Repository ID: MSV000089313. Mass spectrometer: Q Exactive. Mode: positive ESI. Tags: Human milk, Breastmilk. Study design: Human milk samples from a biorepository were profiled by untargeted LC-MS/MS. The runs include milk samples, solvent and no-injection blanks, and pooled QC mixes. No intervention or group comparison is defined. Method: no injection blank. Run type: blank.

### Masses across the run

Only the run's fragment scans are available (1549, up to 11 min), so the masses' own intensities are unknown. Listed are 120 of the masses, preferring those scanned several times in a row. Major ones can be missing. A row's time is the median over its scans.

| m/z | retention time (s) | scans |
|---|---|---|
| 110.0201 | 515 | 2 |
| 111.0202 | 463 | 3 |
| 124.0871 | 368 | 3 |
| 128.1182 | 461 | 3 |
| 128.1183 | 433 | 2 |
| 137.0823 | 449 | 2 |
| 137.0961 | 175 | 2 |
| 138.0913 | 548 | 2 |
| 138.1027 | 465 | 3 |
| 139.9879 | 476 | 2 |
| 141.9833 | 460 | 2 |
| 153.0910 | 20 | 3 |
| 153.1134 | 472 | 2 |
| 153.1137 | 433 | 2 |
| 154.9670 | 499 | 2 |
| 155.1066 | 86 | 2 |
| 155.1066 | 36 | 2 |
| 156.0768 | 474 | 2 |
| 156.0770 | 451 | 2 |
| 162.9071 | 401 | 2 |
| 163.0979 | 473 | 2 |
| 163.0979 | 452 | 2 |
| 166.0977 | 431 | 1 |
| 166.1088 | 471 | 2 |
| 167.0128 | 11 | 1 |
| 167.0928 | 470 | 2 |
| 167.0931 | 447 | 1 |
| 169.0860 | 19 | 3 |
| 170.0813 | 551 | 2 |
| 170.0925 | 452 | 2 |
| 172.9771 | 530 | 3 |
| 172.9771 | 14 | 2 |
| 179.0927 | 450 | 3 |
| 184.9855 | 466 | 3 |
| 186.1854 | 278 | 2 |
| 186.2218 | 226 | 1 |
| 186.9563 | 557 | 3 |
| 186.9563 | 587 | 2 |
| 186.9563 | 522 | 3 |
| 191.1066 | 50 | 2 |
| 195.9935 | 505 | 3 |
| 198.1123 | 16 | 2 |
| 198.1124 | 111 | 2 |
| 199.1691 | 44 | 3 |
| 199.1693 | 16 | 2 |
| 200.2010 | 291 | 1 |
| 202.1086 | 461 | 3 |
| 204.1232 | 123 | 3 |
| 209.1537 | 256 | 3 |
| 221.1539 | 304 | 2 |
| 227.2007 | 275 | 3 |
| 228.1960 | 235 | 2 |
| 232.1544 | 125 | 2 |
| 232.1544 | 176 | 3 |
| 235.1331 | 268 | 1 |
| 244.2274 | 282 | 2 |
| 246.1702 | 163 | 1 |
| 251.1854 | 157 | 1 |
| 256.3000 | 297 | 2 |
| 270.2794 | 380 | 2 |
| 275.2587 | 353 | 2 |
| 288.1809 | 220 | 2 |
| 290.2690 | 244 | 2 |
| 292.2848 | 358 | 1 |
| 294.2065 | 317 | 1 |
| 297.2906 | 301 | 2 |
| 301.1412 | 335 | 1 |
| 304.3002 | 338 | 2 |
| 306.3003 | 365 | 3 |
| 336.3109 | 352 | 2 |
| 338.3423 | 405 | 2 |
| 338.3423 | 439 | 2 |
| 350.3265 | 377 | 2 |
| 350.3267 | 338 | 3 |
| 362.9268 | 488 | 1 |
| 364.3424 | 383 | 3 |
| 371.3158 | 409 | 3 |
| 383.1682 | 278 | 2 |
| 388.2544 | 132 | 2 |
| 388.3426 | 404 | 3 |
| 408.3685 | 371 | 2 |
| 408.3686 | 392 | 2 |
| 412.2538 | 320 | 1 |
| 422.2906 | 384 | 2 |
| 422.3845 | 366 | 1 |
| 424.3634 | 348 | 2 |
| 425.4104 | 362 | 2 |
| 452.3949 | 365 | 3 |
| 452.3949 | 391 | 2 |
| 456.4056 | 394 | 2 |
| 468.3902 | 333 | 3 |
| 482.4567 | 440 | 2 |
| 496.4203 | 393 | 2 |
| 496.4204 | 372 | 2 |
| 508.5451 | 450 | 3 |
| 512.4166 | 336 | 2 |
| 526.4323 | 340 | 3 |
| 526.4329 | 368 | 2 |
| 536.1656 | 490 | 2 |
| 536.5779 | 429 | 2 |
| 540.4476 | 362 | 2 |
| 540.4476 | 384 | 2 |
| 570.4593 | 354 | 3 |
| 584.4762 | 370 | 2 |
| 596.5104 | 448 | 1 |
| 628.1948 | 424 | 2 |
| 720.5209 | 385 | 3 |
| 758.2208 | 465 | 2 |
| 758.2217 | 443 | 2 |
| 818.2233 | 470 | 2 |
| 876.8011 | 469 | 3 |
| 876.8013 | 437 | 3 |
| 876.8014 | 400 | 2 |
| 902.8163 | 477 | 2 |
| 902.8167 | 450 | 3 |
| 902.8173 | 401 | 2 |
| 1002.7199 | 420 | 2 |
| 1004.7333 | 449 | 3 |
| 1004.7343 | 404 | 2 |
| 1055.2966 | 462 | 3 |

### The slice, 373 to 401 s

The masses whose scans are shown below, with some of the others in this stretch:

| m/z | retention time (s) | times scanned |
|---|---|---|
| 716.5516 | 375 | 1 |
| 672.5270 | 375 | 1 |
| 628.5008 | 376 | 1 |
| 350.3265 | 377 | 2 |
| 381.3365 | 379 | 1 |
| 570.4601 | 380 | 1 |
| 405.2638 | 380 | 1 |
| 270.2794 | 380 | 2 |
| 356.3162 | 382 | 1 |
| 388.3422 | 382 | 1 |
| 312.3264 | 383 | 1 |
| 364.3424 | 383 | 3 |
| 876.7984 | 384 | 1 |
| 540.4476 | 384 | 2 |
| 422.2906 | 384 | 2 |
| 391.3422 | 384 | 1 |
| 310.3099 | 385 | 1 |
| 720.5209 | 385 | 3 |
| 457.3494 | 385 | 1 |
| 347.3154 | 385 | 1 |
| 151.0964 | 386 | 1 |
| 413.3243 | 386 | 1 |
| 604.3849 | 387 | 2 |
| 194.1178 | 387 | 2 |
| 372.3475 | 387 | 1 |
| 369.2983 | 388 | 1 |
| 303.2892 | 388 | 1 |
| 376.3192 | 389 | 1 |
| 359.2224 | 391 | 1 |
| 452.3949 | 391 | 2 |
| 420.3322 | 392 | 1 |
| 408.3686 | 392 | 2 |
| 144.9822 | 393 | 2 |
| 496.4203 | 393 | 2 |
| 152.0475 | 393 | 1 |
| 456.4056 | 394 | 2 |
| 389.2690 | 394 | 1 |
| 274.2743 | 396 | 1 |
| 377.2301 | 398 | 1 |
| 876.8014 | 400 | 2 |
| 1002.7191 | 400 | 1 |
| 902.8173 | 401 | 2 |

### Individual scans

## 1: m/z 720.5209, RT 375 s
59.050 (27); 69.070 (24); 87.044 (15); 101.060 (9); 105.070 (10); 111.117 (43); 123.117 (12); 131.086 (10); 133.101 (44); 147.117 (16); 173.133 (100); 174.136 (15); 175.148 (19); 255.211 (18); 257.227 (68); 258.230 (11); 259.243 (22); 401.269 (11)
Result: Formula candidates: C45H70NO6+, score 0.60. If C45H70NO6+: fragments: 401.269 C25H37O4+, 259.243 C19H31+, 257.227 C19H29+, 255.211 C19H27+, 175.148 C13H19+, 173.133 C13H17+, 147.117 C11H15+, 133.101 C10H13+, 131.086 C10H11+, 123.117 C9H15+, 111.117 C8H15+, 105.070 C8H9+, 101.060 C5H9O2+, 87.044 C4H7O2+, 69.070 C5H9+, 59.050 C3H7O+. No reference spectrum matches.

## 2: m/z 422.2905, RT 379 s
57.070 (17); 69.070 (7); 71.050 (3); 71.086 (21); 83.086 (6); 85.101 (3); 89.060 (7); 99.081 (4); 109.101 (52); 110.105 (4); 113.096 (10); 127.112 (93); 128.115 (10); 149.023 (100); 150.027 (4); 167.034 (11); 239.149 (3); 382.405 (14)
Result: The ion is C24H40NO5+. (p = 0.94).
Chance of each structure for C24H36O5 [M+NH4]+: CCCCC(CC)COC(=O)c1ccccc1C(=O)OCC(CC)CCC(C)=O (in silico) 0.11; not listed 0.89
Peaks: 57.070 = C4H9+; 69.070 = C5H9+; 71.086 = C5H11+; 83.086 = C6H11+; 109.101 = C8H13+; 113.096 = C7H13O+; 127.112 = C8H15O+; 149.023 = C8H5O3+; 167.034 = C8H7O4+

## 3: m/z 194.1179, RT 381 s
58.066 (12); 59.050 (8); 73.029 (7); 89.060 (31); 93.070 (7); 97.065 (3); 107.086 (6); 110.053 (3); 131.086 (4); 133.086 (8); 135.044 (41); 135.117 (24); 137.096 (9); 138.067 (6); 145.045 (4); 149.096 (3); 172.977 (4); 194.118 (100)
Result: Ion formula probably C11H16NO2+. (p = 0.80).
Peaks: 58.066 = C3H8N+; 59.050 = C3H7O+; 73.029 = C3H5O2+; 93.070 = C7H9+; 97.065 = C6H9O+; 107.086 = C8H11+; 131.086 = C10H11+; 135.044 = C8H7O2+; 135.117 = C10H15+; 137.096 = C9H13O+; 149.096 = C10H13O+; 194.118 = C11H16NO2+ precursor

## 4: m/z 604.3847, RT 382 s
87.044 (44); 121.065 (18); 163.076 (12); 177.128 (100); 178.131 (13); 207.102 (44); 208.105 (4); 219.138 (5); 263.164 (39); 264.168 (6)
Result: [M+NH4]+ of C34H50O8, probably Cc1cc(CCC(=O)OCCOCCOCCOC(=O)CCc2cc(C)c(O)c(C(C)(C)C)c2)cc(C(C)(C)C)c1O. (p = 0.85). Likely class: Benzene and substituted derivatives.
Chance of each structure for C34H50O8 [M+NH4]+: Cc1cc(CCC(=O)OCCOCCOCCOC(=O)CCc2cc(C)c(O)c(C(C)(C)C)c2)cc(C(C)(C)C)c1O 0.85; not listed 0.15
Peaks: 87.044 = C4H7O2+; 121.065 = C8H9O+; 163.076 = C10H11O2+; 177.128 = C12H17O+ (*Cc1cc(C)c(O)c(C(C)(C)C)c1); 207.102 = C12H15O3+; 219.138 = C14H19O2+ (*C(=O)CCc1cc(C)c(O)c(C(C)(C)C)c1); 263.164 = C16H23O3+ (*CCOC(=O)CCc1cc(C)c(O)c(C(C)(C)C)c1)

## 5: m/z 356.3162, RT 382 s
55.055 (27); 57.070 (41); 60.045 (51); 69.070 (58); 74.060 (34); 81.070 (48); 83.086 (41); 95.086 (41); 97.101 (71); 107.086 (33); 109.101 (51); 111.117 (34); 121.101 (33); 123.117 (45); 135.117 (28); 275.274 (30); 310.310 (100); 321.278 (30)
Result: The ion is C21H42NO3+. (p = 0.99).
Peaks: 55.055 = C4H7+; 57.070 = C4H9+; 60.045 = C2H6NO+; 69.070 = C5H9+; 74.060 = C3H8NO+; 81.070 = C6H9+; 83.086 = C6H11+; 95.086 = C7H11+; 97.101 = C7H13+; 107.086 = C8H11+; 109.101 = C8H13+; 111.117 = C8H15+; 121.101 = C9H13+; 123.117 = C9H15+; 135.117 = C10H15+; 275.274 = C20H35+; 310.310 = C20H40NO+; 321.278 = C21H37O2+

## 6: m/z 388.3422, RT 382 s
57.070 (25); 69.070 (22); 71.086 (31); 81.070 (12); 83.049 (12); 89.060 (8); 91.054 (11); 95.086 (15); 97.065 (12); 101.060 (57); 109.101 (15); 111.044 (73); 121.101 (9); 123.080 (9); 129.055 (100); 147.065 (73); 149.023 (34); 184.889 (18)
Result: Likely formula C22H42O4 ([M+NH4]+, ion C22H46NO4+). (p = 0.72).
Chance of each structure for C22H42O4 [M+NH4]+: Di(2-ethylhexyl) adipate, CCCCC(CC)COC(=O)CCCCC(=O)OCC(CC)CCCC 0.22; 6-hexadecan-7-yloxy-6-oxohexanoic acid, CCCCCCCCCC(CCCCCC)OC(=O)CCCCC(=O)O 0.04; dioctan-2-yl hexanedioate, CCCCCCC(C)OC(=O)CCCCC(=O)OC(C)CCCCCC 0.04; not listed 0.70
Peaks: 57.070 = C4H9+; 69.070 = C5H9+; 71.086 = C5H11+; 81.070 = C6H9+; 83.049 = C5H7O+; 91.054 = C7H7+; 95.086 = C7H11+; 97.065 = C6H9O+; 101.060 = C5H9O2+; 109.101 = C8H13+; 111.044 = C6H7O2+; 121.101 = C9H13+; 123.080 = C8H11O+; 129.055 = C6H9O3+; 147.065 = C6H11O4+

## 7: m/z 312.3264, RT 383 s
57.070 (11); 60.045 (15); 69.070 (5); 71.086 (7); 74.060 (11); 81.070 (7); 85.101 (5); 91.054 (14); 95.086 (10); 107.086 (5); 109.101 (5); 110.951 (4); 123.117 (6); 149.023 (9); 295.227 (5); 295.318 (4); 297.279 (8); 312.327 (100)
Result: Likely formula C20H41NO ([M+H]+, ion C20H42NO+). (p = 0.73).
Peaks: 57.070 = C4H9+; 60.045 = C2H6NO+; 69.070 = C5H9+; 71.086 = C5H11+; 74.060 = C3H8NO+; 81.070 = C6H9+; 85.101 = C6H13+; 95.086 = C7H11+; 107.086 = C8H11+; 109.101 = C8H13+; 123.117 = C9H15+; 312.327 = C20H42NO+ precursor

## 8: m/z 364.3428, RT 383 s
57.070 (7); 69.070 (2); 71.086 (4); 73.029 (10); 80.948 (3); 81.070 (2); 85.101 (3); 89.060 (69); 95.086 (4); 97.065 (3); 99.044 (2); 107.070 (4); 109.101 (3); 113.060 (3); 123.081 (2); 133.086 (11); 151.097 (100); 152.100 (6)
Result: Tentatively 2-[2-(2-tetradecoxyethoxy)ethoxy]ethanol, CCCCCCCCCCCCCCOCCOCCOCCO or a related isomer (C20H42O4, [M+NH4]+). (p = 0.50). Likely class: Organooxygen compounds.
Peaks: 57.070 = C4H9+; 73.029 = C3H5O2+; 95.086 = C7H11+; 151.097 = C6H15O4+

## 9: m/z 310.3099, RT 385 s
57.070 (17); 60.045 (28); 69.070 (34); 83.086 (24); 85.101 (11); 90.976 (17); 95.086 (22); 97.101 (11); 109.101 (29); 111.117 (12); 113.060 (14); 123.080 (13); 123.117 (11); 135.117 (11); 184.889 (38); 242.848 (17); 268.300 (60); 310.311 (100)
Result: Ion formula probably C20H40NO+. (p = 0.56).
Peaks: 57.070 = C4H9+; 60.045 = C2H6NO+; 69.070 = C5H9+; 83.086 = C6H11+; 85.101 = C6H13+; 95.086 = C7H11+; 97.101 = C7H13+; 109.101 = C8H13+; 111.117 = C8H15+; 123.080 = C8H11O+; 123.117 = C9H15+; 135.117 = C10H15+; 268.300 = C18H38N+; 310.311 = C20H40NO+ precursor

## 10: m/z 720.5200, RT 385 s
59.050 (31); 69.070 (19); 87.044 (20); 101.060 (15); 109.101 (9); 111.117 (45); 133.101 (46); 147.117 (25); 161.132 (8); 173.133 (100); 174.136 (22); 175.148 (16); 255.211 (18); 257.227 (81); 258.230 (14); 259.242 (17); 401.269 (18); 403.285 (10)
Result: Likely formula C45H66O6 ([M+NH4]+, ion C45H70NO6+). This scan alone may not settle the call. (p = 0.82).
Peaks: 59.050 = C3H7O+; 69.070 = C5H9+; 87.044 = C4H7O2+; 101.060 = C5H9O2+; 109.101 = C8H13+; 111.117 = C8H15+; 133.101 = C10H13+; 147.117 = C11H15+; 161.132 = C12H17+; 173.133 = C13H17+; 175.148 = C13H19+; 255.211 = C19H27+; 257.227 = C19H29+; 259.242 = C19H31+; 401.269 = C25H37O4+; 403.285 = C25H39O4+

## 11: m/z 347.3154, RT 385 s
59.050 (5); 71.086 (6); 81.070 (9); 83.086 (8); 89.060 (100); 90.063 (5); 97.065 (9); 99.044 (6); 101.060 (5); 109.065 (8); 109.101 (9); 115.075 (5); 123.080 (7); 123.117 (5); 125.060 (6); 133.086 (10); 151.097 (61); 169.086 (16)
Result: Comes out with scan 8, and together they fit one molecule, C20H42O4, as [M+NH4]+ there and [M+H]+ here. Tentatively 2-[2-(2-tetradecoxyethoxy)ethoxy]ethanol, CCCCCCCCCCCCCCOCCOCCOCCO or a related isomer (C20H42O4, [M+H]+). (p = 0.52). Likely class: Organooxygen compounds.
Peaks: 59.050 = C3H7O+; 71.086 = C5H11+; 81.070 = C6H9+; 83.086 = C6H11+; 97.065 = C6H9O+; 99.044 = C5H7O2+; 101.060 = C5H9O2+; 109.065 = C7H9O+; 109.101 = C8H13+; 115.075 = C6H11O2+; 123.080 = C8H11O+; 123.117 = C9H15+; 151.097 = C6H15O4+

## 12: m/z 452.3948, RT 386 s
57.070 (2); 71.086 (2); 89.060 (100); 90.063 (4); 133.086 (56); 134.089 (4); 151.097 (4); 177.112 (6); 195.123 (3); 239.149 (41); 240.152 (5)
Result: Likely CCCCCCCCCCCCCCOCCOCCOCCOCCOCCO or a close isomer (C24H50O6, [M+NH4]+). (p = 0.75). Likely class: Organooxygen compounds.
Peaks: 151.097 = C6H15O4+; 239.149 = C10H23O6+

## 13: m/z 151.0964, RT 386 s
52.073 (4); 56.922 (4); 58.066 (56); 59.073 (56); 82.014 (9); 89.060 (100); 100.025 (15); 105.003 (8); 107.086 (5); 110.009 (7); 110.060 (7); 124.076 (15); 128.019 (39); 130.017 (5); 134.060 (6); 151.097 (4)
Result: Tentatively Triethylene glycol, OCCOCCOCCO (C6H14O4, [M+H]+). Much of the strong signal is not assigned to this ion.

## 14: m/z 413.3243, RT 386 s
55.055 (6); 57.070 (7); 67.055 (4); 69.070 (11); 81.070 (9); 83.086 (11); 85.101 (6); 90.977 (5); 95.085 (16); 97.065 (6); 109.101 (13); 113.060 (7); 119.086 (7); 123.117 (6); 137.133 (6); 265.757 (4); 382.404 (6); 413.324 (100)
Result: Tentatively 2-[2-[2-(2-tetradecoxyethoxy)ethoxy]ethoxy]ethanol, CCCCCCCCCCCCCCOCCOCCOCCOCCO or a related isomer (C22H46O5, [M+Na]+). (p = 0.59). Likely class: Organooxygen compounds. Another ion of the same compound would help confirm this.
Peaks: 55.055 = C4H7+; 57.070 = C4H9+; 67.055 = C5H7+; 69.070 = C5H9+; 81.070 = C6H9+; 83.086 = C6H11+; 85.101 = C6H13+; 95.085 = C7H11+; 97.065 = C6H9O+; 109.101 = C8H13+; 113.060 = C6H9O2+; 119.086 = C9H11+; 123.117 = C9H15+; 137.133 = C10H17+; 413.324 = C22H46NaO5+ precursor

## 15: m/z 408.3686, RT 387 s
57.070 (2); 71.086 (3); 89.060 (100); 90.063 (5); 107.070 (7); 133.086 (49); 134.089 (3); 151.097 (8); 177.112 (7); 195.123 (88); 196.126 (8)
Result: Tentatively 2-[2-[2-(2-tetradecoxyethoxy)ethoxy]ethoxy]ethanol, CCCCCCCCCCCCCCOCCOCCOCCOCCO or a related isomer (C22H46O5, [M+NH4]+). (p = 0.64). Likely class: Organooxygen compounds.
Peaks: 107.070 = C4H11O3+; 151.097 = C6H15O4+; 195.123 = C8H19O5+

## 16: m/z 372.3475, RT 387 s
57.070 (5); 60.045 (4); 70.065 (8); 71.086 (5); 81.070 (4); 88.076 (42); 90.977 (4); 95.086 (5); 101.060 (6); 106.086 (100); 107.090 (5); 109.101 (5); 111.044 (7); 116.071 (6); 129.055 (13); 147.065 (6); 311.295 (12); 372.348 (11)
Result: Likely N,N-bis(2-hydroxyethyl)octadecanamide, CCCCCCCCCCCCCCCCCC(=O)N(CCO)CCO or a close isomer (C22H45NO3, [M+H]+). (p = 0.72). Likely class: Fatty Acyls.
Peaks: 57.070 = C4H9+; 70.065 = C4H8N+; 71.086 = C5H11+; 81.070 = C6H9+; 88.076 = C4H10NO+; 95.086 = C7H11+; 101.060 = C5H9O2+; 106.086 = C4H12NO2+; 109.101 = C8H13+; 111.044 = C6H7O2+; 116.071 = C5H10NO2+; 129.055 = C6H9O3+; 311.295 = C20H39O2+; 372.348 = C22H46NO3+ precursor

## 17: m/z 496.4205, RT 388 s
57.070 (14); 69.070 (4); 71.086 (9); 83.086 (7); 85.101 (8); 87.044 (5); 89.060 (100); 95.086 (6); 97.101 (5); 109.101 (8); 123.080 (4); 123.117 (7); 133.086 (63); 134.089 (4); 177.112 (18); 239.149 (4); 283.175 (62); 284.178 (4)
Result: Likely formula C26H54O7 ([M+NH4]+, ion C26H58NO7+). (p = 0.88).
Peaks: 57.070 = C4H9+; 69.070 = C5H9+; 71.086 = C5H11+; 83.086 = C6H11+; 85.101 = C6H13+; 87.044 = C4H7O2+; 95.086 = C7H11+; 97.101 = C7H13+; 109.101 = C8H13+; 123.117 = C9H15+; 283.175 = C12H27O7+

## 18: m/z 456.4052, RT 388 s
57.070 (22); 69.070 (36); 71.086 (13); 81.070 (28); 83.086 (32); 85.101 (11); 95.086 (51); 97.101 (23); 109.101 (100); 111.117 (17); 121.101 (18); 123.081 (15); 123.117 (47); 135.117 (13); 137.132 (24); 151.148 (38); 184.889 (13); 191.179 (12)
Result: The ion is C27H54NO4+. (p = 0.99).
Peaks: 57.070 = C4H9+; 69.070 = C5H9+; 71.086 = C5H11+; 81.070 = C6H9+; 83.086 = C6H11+; 85.101 = C6H13+; 95.086 = C7H11+; 97.101 = C7H13+; 109.101 = C8H13+; 111.117 = C8H15+; 121.101 = C9H13+; 123.081 = C8H11O+; 123.117 = C9H15+; 135.117 = C10H15+; 137.132 = C10H17+; 151.148 = C11H19+; 191.179 = C14H23+

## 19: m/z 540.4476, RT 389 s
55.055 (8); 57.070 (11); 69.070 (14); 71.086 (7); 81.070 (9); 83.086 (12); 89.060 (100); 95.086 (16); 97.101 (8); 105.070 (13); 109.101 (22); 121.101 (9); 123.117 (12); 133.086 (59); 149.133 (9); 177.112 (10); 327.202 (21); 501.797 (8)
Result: Likely formula C28H58O8 ([M+NH4]+, ion C28H62NO8+). (p = 0.86). Likely class: Organooxygen compounds. This scan alone may not settle the call.
Chance of each structure for C28H58O8 [M+NH4]+: CCCCCCCCCCCCCCOCCOCCOCCOCCOCCOCCOCCO 0.31; CCCCCCCCCCCCC(C)OCCOCCOCCOCCOCCOCCOCCO (in silico) 0.07; not listed 0.62
Peaks: 55.055 = C4H7+; 57.070 = C4H9+; 69.070 = C5H9+; 71.086 = C5H11+; 81.070 = C6H9+; 83.086 = C6H11+; 95.086 = C7H11+; 97.101 = C7H13+; 105.070 = C8H9+; 109.101 = C8H13+; 121.101 = C9H13+; 123.117 = C9H15+; 149.133 = C11H17+; 327.202 = C14H31O8+

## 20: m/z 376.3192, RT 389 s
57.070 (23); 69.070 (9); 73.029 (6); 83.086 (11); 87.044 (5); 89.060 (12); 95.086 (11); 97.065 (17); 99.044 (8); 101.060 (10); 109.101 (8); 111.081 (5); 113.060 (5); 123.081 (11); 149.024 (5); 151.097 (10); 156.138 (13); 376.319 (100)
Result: The ion is C22H43NNaO2+. Another ion of the same compound would help confirm this. (p = 0.91).
Peaks: 57.070 = C4H9+; 69.070 = C5H9+; 73.029 = C3H5O2+; 83.086 = C6H11+; 87.044 = C4H7O2+; 95.086 = C7H11+; 97.065 = C6H9O+; 99.044 = C5H7O2+; 101.060 = C5H9O2+; 109.101 = C8H13+; 111.081 = C7H11O+; 113.060 = C6H9O2+; 123.081 = C8H11O+; 156.138 = C9H18NO+; 376.319 = C22H43NNaO2+ precursor

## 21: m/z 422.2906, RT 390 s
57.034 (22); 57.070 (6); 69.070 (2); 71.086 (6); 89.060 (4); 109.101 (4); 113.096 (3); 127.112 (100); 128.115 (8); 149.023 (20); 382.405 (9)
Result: Ion formula probably C24H40NO5+. (p = 0.66).
Peaks: 57.034 = C3H5O+; 57.070 = C4H9+; 71.086 = C5H11+; 109.101 = C8H13+; 127.112 = C8H15O+; 149.023 = C8H5O3+

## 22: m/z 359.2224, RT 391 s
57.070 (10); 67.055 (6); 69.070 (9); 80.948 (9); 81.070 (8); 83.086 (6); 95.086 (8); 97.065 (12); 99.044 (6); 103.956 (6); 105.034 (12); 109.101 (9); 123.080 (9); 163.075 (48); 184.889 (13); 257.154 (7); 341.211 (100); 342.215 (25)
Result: The ion is C22H31O4+. (p = 1.00).
Peaks: 57.070 = C4H9+; 67.055 = C5H7+; 69.070 = C5H9+; 81.070 = C6H9+; 83.086 = C6H11+; 95.086 = C7H11+; 97.065 = C6H9O+; 99.044 = C5H7O2+; 105.034 = C7H5O+; 109.101 = C8H13+; 123.080 = C8H11O+; 163.075 = C10H11O2+; 257.154 = C17H21O2+; 341.211 = C22H29O3+

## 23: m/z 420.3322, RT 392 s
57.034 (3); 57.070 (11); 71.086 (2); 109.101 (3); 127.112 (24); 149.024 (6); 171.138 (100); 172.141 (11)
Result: Likely formula C22H42O6 ([M+NH4]+, ion C22H46NO6+). (p = 0.94).
Chance of each structure for C22H42O6 [M+NH4]+: 2-[2-(2-octanoyloxyethoxy)ethoxy]ethyl octanoate, CCCCCCCC(=O)OCCOCCOCCOC(=O)CCCCCCC 0.19; Triethylene glycol bis(2-ethylhexanoate), CCCCC(CC)C(=O)OCCOCCOCCOC(=O)C(CC)CCCC 0.04; not listed 0.77
Peaks: 57.070 = C4H9+; 127.112 = C8H15O+; 171.138 = C10H19O2+

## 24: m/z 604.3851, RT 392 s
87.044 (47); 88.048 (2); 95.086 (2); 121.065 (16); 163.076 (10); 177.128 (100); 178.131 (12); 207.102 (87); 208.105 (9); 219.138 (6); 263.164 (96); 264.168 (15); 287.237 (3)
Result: [M+NH4]+ of C34H50O8, probably Cc1cc(CCC(=O)OCCOCCOCCOC(=O)CCc2cc(C)c(O)c(C(C)(C)C)c2)cc(C(C)(C)C)c1O. (p = 0.85). Likely class: Benzene and substituted derivatives.
Chance of each structure for C34H50O8 [M+NH4]+: Cc1cc(CCC(=O)OCCOCCOCCOC(=O)CCc2cc(C)c(O)c(C(C)(C)C)c2)cc(C(C)(C)C)c1O 0.85; not listed 0.15
Peaks: 87.044 = C4H7O2+; 121.065 = C8H9O+; 163.076 = C10H11O2+; 177.128 = C12H17O+ (*Cc1cc(C)c(O)c(C(C)(C)C)c1); 207.102 = C12H15O3+; 219.138 = C14H19O2+ (*C(=O)CCc1cc(C)c(O)c(C(C)(C)C)c1); 263.164 = C16H23O3+ (*CCOC(=O)CCc1cc(C)c(O)c(C(C)(C)C)c1)

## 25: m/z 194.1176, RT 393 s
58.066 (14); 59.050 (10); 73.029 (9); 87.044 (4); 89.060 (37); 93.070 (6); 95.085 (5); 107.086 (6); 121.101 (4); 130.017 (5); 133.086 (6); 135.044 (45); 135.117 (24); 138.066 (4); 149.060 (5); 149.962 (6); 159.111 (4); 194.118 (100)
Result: The ion is C11H16NO2+. (p = 0.99).
Chance of each structure: (3-carboxyphenyl)methyl-trimethylazanium, C[N+](C)(C)Cc1cccc(C(=O)O)c1 as [M]+ 0.22; (4-carboxyphenyl)methyl-trimethylazanium, C[N+](C)(C)Cc1ccc(C(=O)O)cc1 as [M]+ 0.17; 1,3-Benzodioxolylbutanamine, CCC(N)Cc1ccc2c(c1)OCO2 as [M+H]+ 0.11; C[N+](C)(C)CC(=O)c1ccc(O)cc1 as [M]+ (in silico) 0.03; not listed 0.47
Peaks: 58.066 = C3H8N+; 59.050 = C3H7O+; 73.029 = C3H5O2+; 87.044 = C4H7O2+; 93.070 = C7H9+; 95.085 = C7H11+; 107.086 = C8H11+; 121.101 = C9H13+; 135.044 = C8H7O2+; 135.117 = C10H15+; 149.060 = C9H9O2+; 194.118 = C11H16NO2+ precursor

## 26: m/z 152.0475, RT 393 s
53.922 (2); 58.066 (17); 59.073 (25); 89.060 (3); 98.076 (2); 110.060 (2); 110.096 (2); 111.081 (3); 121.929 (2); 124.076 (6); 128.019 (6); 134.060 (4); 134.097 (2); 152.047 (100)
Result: Ion formula probably C6H11KNO+. Another ion of the same compound would help confirm this. (p = 0.75).
Peaks: 58.066 = C3H8N+; 152.047 = C6H11KNO+ precursor

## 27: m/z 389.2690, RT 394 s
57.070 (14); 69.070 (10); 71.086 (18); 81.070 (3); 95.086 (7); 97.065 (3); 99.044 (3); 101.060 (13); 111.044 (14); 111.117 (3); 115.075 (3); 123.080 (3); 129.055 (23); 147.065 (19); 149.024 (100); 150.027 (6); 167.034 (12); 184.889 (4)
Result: Likely formula C24H36O4 ([M+H]+, ion C24H37O4+). (p = 0.83). Likely class: Benzene and substituted derivatives.
Chance of each structure for C24H36O4 [M+H]+: 2-O-(2-cyclohexylethyl) 1-O-octyl benzene-1,2-dicarboxylate, CCCCCCCCOC(=O)c1ccccc1C(=O)OCCC1CCCCC1 0.13; CCCCC(CC)COC(=O)c1ccccc1C(=O)OCCC1CCCCC1 0.13; 2-O-(2-ethylcyclohexyl) 1-O-octyl benzene-1,2-dicarboxylate, CCCCCCCCOC(=O)c1ccccc1C(=O)OC1CCCCC1CC 0.05; not listed 0.69
Peaks: 57.070 = C4H9+; 69.070 = C5H9+; 71.086 = C5H11+; 95.086 = C7H11+; 101.060 = C5H9O2+; 111.044 = C6H7O2+; 129.055 = C6H9O3+; 147.065 = C6H11O4+; 149.024 = C8H5O3+; 167.034 = C8H7O4+

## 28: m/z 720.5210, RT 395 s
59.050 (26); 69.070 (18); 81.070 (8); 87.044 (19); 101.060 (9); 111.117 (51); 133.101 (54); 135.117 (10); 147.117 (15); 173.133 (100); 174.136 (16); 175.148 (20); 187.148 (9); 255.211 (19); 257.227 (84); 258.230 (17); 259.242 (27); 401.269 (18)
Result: Likely formula C45H66O6 ([M+NH4]+, ion C45H70NO6+). (p = 0.93). Likely class: Prenol lipids.
Chance of each structure for C45H66O6 [M+NH4]+: CC(C)C1=CCC2C(=C1)CCC1C(C)(C(=O)OCC(CO)(CO)COC(=O)C3(C)CCCC4(C)c5ccc(C(C)C)cc5CCC34)CCCC21C (in silico) 0.10; not listed 0.90
Peaks: 59.050 = C3H7O+; 69.070 = C5H9+; 81.070 = C6H9+; 87.044 = C4H7O2+; 101.060 = C5H9O2+; 111.117 = C8H15+; 133.101 = C10H13+; 135.117 = C10H15+; 147.117 = C11H15+; 173.133 = C13H17+; 175.148 = C13H19+; 187.148 = C14H19+; 255.211 = C19H27+; 257.227 = C19H29+; 259.242 = C19H31+; 401.269 = C25H37O4+

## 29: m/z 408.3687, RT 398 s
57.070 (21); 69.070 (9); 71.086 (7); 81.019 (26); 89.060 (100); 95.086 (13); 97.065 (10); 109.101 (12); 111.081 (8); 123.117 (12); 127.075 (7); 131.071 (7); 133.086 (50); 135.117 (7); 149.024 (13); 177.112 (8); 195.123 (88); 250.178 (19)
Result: Tentatively 2-[2-[2-(2-tetradecoxyethoxy)ethoxy]ethoxy]ethanol, CCCCCCCCCCCCCCOCCOCCOCCOCCO or a related isomer (C22H46O5, [M+NH4]+). (p = 0.59). Likely class: Organooxygen compounds. This scan alone may not settle the call.
Peaks: 57.070 = C4H9+; 69.070 = C5H9+; 71.086 = C5H11+; 95.086 = C7H11+; 97.065 = C6H9O+; 109.101 = C8H13+; 111.081 = C7H11O+; 123.117 = C9H15+; 127.075 = C7H11O2+; 131.071 = C6H11O3+; 135.117 = C10H15+; 195.123 = C8H19O5+

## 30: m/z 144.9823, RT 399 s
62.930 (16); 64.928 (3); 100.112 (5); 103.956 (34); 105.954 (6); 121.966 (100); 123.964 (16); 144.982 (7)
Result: Likely inorganic or metal-containing ion. (p = 0.80)

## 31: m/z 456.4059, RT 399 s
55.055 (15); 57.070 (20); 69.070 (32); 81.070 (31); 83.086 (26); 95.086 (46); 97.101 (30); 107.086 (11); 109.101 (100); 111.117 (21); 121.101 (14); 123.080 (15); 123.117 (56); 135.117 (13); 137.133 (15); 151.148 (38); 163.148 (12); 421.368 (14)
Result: Likely formula C27H50O4 ([M+NH4]+, ion C27H54NO4+). (p = 0.96).
Peaks: 55.055 = C4H7+; 57.070 = C4H9+; 69.070 = C5H9+; 81.070 = C6H9+; 83.086 = C6H11+; 95.086 = C7H11+; 97.101 = C7H13+; 107.086 = C8H11+; 109.101 = C8H13+; 111.117 = C8H15+; 121.101 = C9H13+; 123.080 = C8H11O+; 123.117 = C9H15+; 135.117 = C10H15+; 137.133 = C10H17+; 151.148 = C11H19+; 163.148 = C12H19+; 421.368 = C27H49O3+

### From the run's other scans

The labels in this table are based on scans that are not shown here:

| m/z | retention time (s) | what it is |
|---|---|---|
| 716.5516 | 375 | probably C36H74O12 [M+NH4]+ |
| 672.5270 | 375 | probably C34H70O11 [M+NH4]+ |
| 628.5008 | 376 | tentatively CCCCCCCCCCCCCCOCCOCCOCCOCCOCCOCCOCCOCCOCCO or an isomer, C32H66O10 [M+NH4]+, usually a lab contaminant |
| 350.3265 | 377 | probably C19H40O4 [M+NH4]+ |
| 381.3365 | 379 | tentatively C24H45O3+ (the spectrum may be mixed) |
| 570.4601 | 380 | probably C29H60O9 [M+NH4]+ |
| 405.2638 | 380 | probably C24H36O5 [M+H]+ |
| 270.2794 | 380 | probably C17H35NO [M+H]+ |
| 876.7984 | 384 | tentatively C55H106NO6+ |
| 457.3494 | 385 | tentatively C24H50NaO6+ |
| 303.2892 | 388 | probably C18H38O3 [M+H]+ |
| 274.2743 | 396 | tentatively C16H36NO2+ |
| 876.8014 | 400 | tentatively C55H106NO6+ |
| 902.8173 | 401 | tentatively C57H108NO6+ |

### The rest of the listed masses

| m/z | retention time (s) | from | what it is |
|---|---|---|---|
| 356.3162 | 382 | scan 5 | C21H42NO3+ |
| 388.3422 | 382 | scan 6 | probably C22H42O4 [M+NH4]+ |
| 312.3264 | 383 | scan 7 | probably C20H41NO [M+H]+ |
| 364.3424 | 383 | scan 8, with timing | probably [M+NH4]+ of the molecule that gives 347.3154 (tentatively 2-[2-(2-tetradecoxyethoxy)ethoxy]ethanol or an isomer), usually a lab contaminant |
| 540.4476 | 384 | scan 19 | probably C28H58O8 [M+NH4]+, in a PEG-type series, so probably a contaminant |
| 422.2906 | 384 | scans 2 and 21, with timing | probably [M+NH4]+ of the molecule that gives 405.2638 (C24H36O5) |
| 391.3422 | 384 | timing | probably [M+H]+ of the molecule that gives 413.3243 (C22H46O5), usually a lab contaminant |
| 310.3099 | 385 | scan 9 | tentatively C20H40NO+ |
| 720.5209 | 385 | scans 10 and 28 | probably C45H66O6 [M+NH4]+ |
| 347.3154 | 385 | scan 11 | tentatively 2-[2-(2-tetradecoxyethoxy)ethoxy]ethanol or an isomer, C20H42O4 [M+H]+, usually a lab contaminant |
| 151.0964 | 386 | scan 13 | tentatively Triethylene glycol, C6H14O4 [M+H]+ (the spectrum may be mixed), usually a lab contaminant |
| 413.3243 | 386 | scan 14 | tentatively 2-[2-[2-(2-tetradecoxyethoxy)ethoxy]ethoxy]ethanol or an isomer, C22H46O5 [M+Na]+, usually a lab contaminant |
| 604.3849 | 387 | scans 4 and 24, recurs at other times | likely Cc1cc(CCC(=O)OCCOCCOCCOC(=O)CCc2cc(C)c(O)c(C(C)(C)C)c2)cc(C(C)(C)C)c1O, C34H50O8 [M+NH4]+, usually a lab contaminant (perhaps background, or a peak's tail) |
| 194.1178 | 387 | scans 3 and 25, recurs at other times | tentatively C11H16NO2+ (perhaps background, or a peak's tail) |
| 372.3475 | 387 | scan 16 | likely N,N-bis(2-hydroxyethyl)octadecanamide or an isomer, C22H45NO3 [M+H]+, usually a lab contaminant |
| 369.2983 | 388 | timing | probably [M+Na]+ of the molecule that gives 347.3154 (tentatively 2-[2-(2-tetradecoxyethoxy)ethoxy]ethanol or an isomer), usually a lab contaminant |
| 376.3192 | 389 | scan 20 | probably C22H43NNaO2+ |
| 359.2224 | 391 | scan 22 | C22H31O4+ |
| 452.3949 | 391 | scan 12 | likely CCCCCCCCCCCCCCOCCOCCOCCOCCOCCO or an isomer, C24H50O6 [M+NH4]+, usually a lab contaminant |
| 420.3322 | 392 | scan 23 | probably C22H42O6 [M+NH4]+ |
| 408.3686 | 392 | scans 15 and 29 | tentatively 2-[2-[2-(2-tetradecoxyethoxy)ethoxy]ethoxy]ethanol or an isomer, C22H46O5 [M+NH4]+, usually a lab contaminant |
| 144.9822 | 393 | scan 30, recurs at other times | probably an inorganic or metal-containing ion (perhaps background, or a peak's tail) |
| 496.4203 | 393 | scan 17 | probably C26H54O7 [M+NH4]+, in a PEG-type series, so probably a contaminant |
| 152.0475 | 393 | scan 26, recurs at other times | tentatively C6H11KNO+ (perhaps background, or a peak's tail) |
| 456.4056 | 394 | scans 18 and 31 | probably C27H50O4 [M+NH4]+ |
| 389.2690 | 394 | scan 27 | probably C24H36O4 [M+H]+ |
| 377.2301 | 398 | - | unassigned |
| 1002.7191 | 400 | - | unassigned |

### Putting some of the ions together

- At 380 s, 2 masses probably come from one molecule, C24H36O5: 405.2638 [M+H]+ and 422.2906 [M+NH4]+.
- At 385 s, 3 masses probably come from one molecule, tentatively 2-[2-(2-tetradecoxyethoxy)ethoxy]ethanol or an isomer (C20H42O4), usually a lab contaminant: 347.3154 [M+H]+, 369.2983 [M+Na]+ and 364.3424 [M+NH4]+.
- At 386 s, 2 masses probably come from one molecule, tentatively 2-[2-[2-(2-tetradecoxyethoxy)ethoxy]ethoxy]ethanol or an isomer (C22H46O5), usually a lab contaminant: 413.3243 [M+Na]+ and 391.3422 [M+H]+.